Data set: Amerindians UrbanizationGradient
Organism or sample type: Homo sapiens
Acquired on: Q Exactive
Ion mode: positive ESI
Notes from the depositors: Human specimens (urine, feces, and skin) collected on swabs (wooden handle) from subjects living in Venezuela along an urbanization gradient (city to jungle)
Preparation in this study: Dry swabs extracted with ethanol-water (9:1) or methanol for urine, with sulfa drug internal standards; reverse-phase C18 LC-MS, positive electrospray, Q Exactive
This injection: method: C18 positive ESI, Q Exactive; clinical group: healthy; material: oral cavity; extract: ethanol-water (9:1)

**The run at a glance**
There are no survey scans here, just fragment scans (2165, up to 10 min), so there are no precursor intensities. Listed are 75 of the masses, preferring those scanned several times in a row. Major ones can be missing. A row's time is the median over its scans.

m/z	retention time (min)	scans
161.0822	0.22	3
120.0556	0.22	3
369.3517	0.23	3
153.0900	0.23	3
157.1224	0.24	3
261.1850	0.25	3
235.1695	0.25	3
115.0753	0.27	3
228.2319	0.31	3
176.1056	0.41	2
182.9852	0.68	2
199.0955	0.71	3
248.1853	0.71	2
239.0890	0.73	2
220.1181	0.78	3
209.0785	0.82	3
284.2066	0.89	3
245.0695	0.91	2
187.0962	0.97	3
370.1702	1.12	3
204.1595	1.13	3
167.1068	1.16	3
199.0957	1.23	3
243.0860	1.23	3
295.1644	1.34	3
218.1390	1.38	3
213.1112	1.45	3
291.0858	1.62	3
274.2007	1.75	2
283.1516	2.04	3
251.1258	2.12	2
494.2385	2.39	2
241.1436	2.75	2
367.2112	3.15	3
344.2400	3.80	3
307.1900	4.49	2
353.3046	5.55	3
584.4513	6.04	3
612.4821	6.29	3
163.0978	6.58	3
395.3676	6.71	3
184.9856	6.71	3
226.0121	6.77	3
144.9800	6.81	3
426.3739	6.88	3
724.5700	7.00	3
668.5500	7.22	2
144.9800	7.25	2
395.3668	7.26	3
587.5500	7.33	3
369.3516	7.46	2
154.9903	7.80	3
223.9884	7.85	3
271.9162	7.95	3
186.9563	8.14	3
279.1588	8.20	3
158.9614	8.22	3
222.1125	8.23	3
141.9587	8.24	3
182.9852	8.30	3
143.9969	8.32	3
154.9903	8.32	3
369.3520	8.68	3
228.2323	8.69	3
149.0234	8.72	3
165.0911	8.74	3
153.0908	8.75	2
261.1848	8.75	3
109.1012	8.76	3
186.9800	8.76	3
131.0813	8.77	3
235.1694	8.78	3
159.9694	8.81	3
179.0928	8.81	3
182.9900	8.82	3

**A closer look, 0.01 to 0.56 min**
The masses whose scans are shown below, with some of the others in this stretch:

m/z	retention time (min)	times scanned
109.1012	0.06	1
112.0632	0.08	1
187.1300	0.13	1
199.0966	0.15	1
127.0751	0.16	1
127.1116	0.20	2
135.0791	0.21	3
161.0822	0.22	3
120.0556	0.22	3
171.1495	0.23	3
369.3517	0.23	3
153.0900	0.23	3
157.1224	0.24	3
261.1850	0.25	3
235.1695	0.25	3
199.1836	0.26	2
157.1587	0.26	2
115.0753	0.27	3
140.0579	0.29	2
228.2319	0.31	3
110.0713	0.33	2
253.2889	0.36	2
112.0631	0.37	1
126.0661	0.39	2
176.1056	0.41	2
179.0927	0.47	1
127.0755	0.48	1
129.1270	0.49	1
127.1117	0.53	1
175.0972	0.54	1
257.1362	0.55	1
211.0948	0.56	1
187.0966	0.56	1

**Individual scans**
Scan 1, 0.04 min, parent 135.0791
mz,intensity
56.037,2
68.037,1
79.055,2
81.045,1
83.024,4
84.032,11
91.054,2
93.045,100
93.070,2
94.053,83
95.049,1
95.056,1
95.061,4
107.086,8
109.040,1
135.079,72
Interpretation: Small ions: 107.086 C8H11+, 93.045 C5H5N2+. Formula: undetermined. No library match.

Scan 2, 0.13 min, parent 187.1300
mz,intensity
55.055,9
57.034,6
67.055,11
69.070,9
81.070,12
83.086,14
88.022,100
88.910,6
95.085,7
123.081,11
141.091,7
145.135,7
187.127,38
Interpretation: Small ions: 141.091 C8H13O2+. Formula: undetermined. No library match.

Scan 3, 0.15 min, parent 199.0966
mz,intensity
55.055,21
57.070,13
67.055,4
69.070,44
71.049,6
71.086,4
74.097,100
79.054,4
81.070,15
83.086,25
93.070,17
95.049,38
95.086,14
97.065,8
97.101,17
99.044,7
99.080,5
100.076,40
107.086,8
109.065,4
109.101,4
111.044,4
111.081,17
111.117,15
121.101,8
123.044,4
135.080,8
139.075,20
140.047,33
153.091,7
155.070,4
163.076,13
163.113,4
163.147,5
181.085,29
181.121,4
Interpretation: C10H15O4+; most likely C10H14O4 as [M+H]+. No structure assigned.
Annotated peaks: 55.055: C4H7+ loss of C6H8O4; 57.070: C4H9+ loss of C6H6O4; 69.070: C5H9+ loss of C5H6O4; 71.049: C4H7O+ loss of C6H8O3; 71.086: C5H11+ loss of C5H4O4; 81.070: C6H9+ loss of C4H6O4; 83.086: C6H11+ loss of C4H4O4; 93.070: C7H9+ loss of C3H6O4; 95.049: C6H7O+ loss of C4H8O3; 95.086: C7H11+ loss of C3H4O4; 97.065: C6H9O+ loss of C4H6O3; 97.101: C7H13+ loss of C3H2O4; 99.044: C5H7O2+ loss of C5H8O2; 99.080: C6H11O+ loss of C4H4O3; 107.086: C8H11+ loss of C2H4O4; 109.065: C7H9O+ loss of C3H6O3; 109.101: C8H13+ loss of C2H2O4; 111.081: C7H11O+ loss of C3H4O3; 111.117: C8H15+ loss of C2O4; 123.044: C7H7O2+ loss of C3H8O2; 139.075: C8H11O2+ loss of C2H4O2; 140.047: C7H8O3+•; 153.091: C9H13O2+ loss of CH2O2; 163.076: C10H11O2+ loss of 2 H2O; 181.085: C10H13O3+ loss of H2O

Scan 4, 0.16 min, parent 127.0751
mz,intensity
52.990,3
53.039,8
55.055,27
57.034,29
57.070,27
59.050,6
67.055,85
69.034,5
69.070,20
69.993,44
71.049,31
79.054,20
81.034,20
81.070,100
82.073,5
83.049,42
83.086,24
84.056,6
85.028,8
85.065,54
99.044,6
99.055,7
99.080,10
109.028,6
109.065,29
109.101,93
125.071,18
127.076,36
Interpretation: C7H11O2+; most likely C7H10O2 as [M+H]+. No structure assigned.
Annotated peaks: 53.039: C4H5+ loss of C3H6O2; 55.055: C4H7+ loss of C3H4O2; 57.034: C3H5O+ loss of C4H6O; 57.070: C4H9+ loss of C3H2O2; 59.050: C3H7O+ loss of C4H4O; 67.055: C5H7+ loss of C2H4O2; 69.034: C4H5O+ loss of C3H6O; 69.070: C5H9+ loss of C2H2O2; 71.049: C4H7O+ loss of C3H4O; 79.054: C6H7+ loss of CH4O2; 81.034: C5H5O+ loss of C2H6O; 81.070: C6H9+ loss of CH2O2; 83.049: C5H7O+ loss of C2H4O; 83.086: C6H11+ loss of CO2; 85.028: C4H5O2+ loss of C3H6; 85.065: C5H9O+ loss of C2H2O; 99.044: C5H7O2+ loss of C2H4; 99.080: C6H11O+ loss of CO; 109.065: C7H9O+ loss of H2O; 127.076: C7H11O2+ (precursor)

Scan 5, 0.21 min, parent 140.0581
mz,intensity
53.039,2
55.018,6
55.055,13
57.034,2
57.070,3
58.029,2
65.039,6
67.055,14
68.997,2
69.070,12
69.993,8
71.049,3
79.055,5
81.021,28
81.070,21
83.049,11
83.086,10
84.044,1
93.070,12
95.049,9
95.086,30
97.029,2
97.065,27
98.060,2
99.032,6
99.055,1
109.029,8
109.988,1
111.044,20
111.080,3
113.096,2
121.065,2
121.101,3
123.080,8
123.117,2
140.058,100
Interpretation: Small ions: 111.044 C6H7O2+, 109.029 C6H5O2+, 98.060 C5H8NO+, 97.029 C5H5O2+, 83.049 C5H7O+, 79.055 C6H7+, 71.049 C4H7O+, 67.055 C5H7+, 65.039 C5H5+. Formula: undetermined. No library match.

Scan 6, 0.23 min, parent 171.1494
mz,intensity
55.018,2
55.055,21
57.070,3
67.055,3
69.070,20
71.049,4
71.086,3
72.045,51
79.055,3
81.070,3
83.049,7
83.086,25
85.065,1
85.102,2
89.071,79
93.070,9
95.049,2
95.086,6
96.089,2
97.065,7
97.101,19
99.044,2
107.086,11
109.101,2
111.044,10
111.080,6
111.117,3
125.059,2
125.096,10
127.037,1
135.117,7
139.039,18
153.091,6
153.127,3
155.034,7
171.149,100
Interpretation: Tentatively 3-Cyclohexyl-1,1-dimethylurea, CN(C)C(=O)NC1CCCCC1 (C9H18N2O, [M+H]+). This scan alone may not settle the call.
Ranked candidates for C9H18N2O [M+H]+: 3-Cyclohexyl-1,1-dimethylurea, CN(C)C(=O)NC1CCCCC1: 0.64; N,N,4,4,6-pentamethyl-5,6-dihydro-1,3-oxazin-2-amine, CC1CC(C)(C)N=C(N(C)C)O1: 0.04; other: 0.32
Annotated peaks: 55.055: C4H7+ loss of C5H12N2O; 57.070: C4H9+ loss of C5H10N2O; 69.070: C5H9+ loss of C4H10N2O; 71.049: C4H7O+ loss of C5H12N2; 72.045: C3H6NO+ loss of C6H13N; 79.055: C6H7+; 81.070: C6H9+ loss of C3H10N2O; 83.049: C5H7O+ loss of C4H12N2; 83.086: C6H11+ loss of C3H8N2O; 89.071: C3H9N2O+ loss of C6H10; 93.070: C7H9+; 95.086: C7H11+ loss of C2H8N2O; 97.065: C6H9O+ loss of C3H10N2; 97.101: C7H13+ loss of C2H6N2O; 107.086: C8H11+; 111.080: C7H11O+ loss of C2H8N2; 171.149: C9H19N2O+ (precursor)

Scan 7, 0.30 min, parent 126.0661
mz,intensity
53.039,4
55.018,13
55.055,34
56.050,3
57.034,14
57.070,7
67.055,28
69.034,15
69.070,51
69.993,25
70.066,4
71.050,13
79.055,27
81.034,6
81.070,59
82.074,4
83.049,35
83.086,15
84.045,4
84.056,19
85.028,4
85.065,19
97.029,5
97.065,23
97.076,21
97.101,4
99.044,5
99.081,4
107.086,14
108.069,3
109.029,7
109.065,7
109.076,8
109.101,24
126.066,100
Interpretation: Ion formula C5H8N3O+; adduct and structure open. This scan alone may not settle the call.

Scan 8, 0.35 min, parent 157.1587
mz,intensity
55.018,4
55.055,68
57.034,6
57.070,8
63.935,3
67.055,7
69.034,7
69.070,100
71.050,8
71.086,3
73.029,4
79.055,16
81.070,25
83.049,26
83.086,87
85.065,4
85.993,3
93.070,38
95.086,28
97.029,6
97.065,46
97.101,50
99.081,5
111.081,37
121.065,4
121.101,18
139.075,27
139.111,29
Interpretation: C10H21O+; most likely C10H20O as [M+H]+. No structure assigned.
Annotated peaks: 55.055: C4H7+ loss of C6H14O; 57.034: C3H5O+ loss of C7H16; 57.070: C4H9+ loss of C6H12O; 67.055: C5H7+; 69.070: C5H9+ loss of C5H12O; 71.050: C4H7O+ loss of C6H14; 81.070: C6H9+; 83.086: C6H11+ loss of C4H10O; 95.086: C7H11+; 97.101: C7H13+ loss of C3H8O; 99.081: C6H11O+ loss of C4H10

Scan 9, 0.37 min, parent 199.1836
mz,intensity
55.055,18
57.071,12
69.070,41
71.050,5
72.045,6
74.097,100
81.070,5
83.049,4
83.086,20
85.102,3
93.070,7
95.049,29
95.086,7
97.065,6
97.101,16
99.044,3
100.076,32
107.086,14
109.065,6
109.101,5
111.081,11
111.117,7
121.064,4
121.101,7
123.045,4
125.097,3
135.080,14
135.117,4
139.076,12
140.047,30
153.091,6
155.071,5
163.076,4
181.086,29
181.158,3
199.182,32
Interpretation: Formula: undetermined. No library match.

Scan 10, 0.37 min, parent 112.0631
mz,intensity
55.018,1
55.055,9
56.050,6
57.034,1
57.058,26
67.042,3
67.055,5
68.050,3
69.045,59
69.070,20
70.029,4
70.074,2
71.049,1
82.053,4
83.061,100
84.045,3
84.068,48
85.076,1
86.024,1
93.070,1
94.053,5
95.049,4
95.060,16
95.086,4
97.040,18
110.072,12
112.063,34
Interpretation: Losses from the precursor: CO to 84.068. Small ions: 97.040 C4H5N2O+, 95.060 C5H7N2+, 83.061 C4H7N2+, 69.045 C3H5N2+, 67.055 C5H7+, 56.050 C3H6N+, 55.055 C4H7+. Formula: undetermined. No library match.

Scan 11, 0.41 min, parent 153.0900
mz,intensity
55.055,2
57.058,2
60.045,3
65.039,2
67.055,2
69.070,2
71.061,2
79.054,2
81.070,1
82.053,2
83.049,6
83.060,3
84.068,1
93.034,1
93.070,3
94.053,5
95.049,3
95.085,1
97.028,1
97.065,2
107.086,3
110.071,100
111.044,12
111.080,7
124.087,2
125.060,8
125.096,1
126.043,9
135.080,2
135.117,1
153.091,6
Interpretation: C9H13O2+; most likely C9H12O2 as [M+H]+. No structure assigned.

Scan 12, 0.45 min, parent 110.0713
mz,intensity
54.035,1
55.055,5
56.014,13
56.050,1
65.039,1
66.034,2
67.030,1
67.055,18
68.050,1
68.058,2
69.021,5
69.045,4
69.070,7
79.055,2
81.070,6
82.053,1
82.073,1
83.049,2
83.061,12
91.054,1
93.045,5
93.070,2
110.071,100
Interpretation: C5H8N3+; most likely C5H7N3 as [M+H]+. No structure assigned.

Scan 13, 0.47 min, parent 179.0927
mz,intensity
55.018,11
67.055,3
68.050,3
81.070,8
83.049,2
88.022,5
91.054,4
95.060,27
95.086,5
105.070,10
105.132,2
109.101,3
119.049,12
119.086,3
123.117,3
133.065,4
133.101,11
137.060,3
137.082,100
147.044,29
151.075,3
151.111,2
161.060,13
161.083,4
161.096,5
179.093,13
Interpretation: C8H11N4O+; most likely C8H10N4O as [M+H]+. No structure assigned. This scan alone may not settle the call.
Annotated peaks: 55.018: C3H3O+ loss of C5H8N4; 81.070: C6H9+ loss of C2H2N4O; 95.060: C5H7N2+ loss of C3H4N2O; 137.082: C6H9N4+ loss of C2H2O; 179.093: C8H11N4O+ (precursor)

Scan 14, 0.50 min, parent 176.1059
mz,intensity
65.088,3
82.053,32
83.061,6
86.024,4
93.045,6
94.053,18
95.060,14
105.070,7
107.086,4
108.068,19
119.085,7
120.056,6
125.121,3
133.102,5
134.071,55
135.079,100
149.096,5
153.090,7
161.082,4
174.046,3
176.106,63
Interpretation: Small ions: 134.071 C7H8N3+, 119.085 C9H11+, 105.070 C8H9+. Formula: undetermined. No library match.

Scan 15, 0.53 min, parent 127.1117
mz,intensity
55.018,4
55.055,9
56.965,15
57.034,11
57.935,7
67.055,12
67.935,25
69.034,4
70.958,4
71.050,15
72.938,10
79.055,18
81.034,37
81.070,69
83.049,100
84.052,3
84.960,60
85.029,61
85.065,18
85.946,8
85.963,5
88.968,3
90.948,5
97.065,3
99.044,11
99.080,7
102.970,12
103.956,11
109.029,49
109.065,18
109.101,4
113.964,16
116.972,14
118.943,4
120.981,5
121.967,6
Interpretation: C8H15O+; most likely C8H14O as [M+H]+. No structure assigned. Much of the strong signal is not assigned to this ion.

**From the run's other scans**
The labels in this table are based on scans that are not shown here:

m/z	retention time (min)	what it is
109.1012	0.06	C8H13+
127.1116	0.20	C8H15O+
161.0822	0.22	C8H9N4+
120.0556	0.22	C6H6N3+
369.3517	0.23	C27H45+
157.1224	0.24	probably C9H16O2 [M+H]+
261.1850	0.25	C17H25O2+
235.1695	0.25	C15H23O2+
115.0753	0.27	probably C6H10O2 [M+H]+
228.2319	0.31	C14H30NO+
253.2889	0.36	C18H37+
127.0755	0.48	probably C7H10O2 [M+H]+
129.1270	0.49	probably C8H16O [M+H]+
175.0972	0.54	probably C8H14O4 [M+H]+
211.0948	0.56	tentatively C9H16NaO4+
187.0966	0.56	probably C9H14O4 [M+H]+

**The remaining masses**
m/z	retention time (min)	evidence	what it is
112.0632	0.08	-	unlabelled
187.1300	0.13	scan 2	unlabelled
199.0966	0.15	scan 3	probably C10H14O4 [M+H]+
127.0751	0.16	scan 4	probably C7H10O2 [M+H]+
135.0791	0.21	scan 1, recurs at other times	unlabelled (perhaps background, or a peak's tail)
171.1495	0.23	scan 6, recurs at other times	tentatively 3-Cyclohexyl-1,1-dimethylurea, C9H18N2O [M+H]+ (perhaps background, or a peak's tail)
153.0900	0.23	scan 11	probably C9H12O2 [M+H]+
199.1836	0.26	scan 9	unlabelled
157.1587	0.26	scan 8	probably C10H20O [M+H]+
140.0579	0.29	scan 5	unlabelled
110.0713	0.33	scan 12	probably C5H7N3 [M+H]+
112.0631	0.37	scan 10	unlabelled
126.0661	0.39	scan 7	probably C5H8N3O+
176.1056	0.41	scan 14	unlabelled
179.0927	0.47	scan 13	probably C8H10N4O [M+H]+
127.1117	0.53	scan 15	probably C8H14O [M+H]+ (the spectrum may be mixed)
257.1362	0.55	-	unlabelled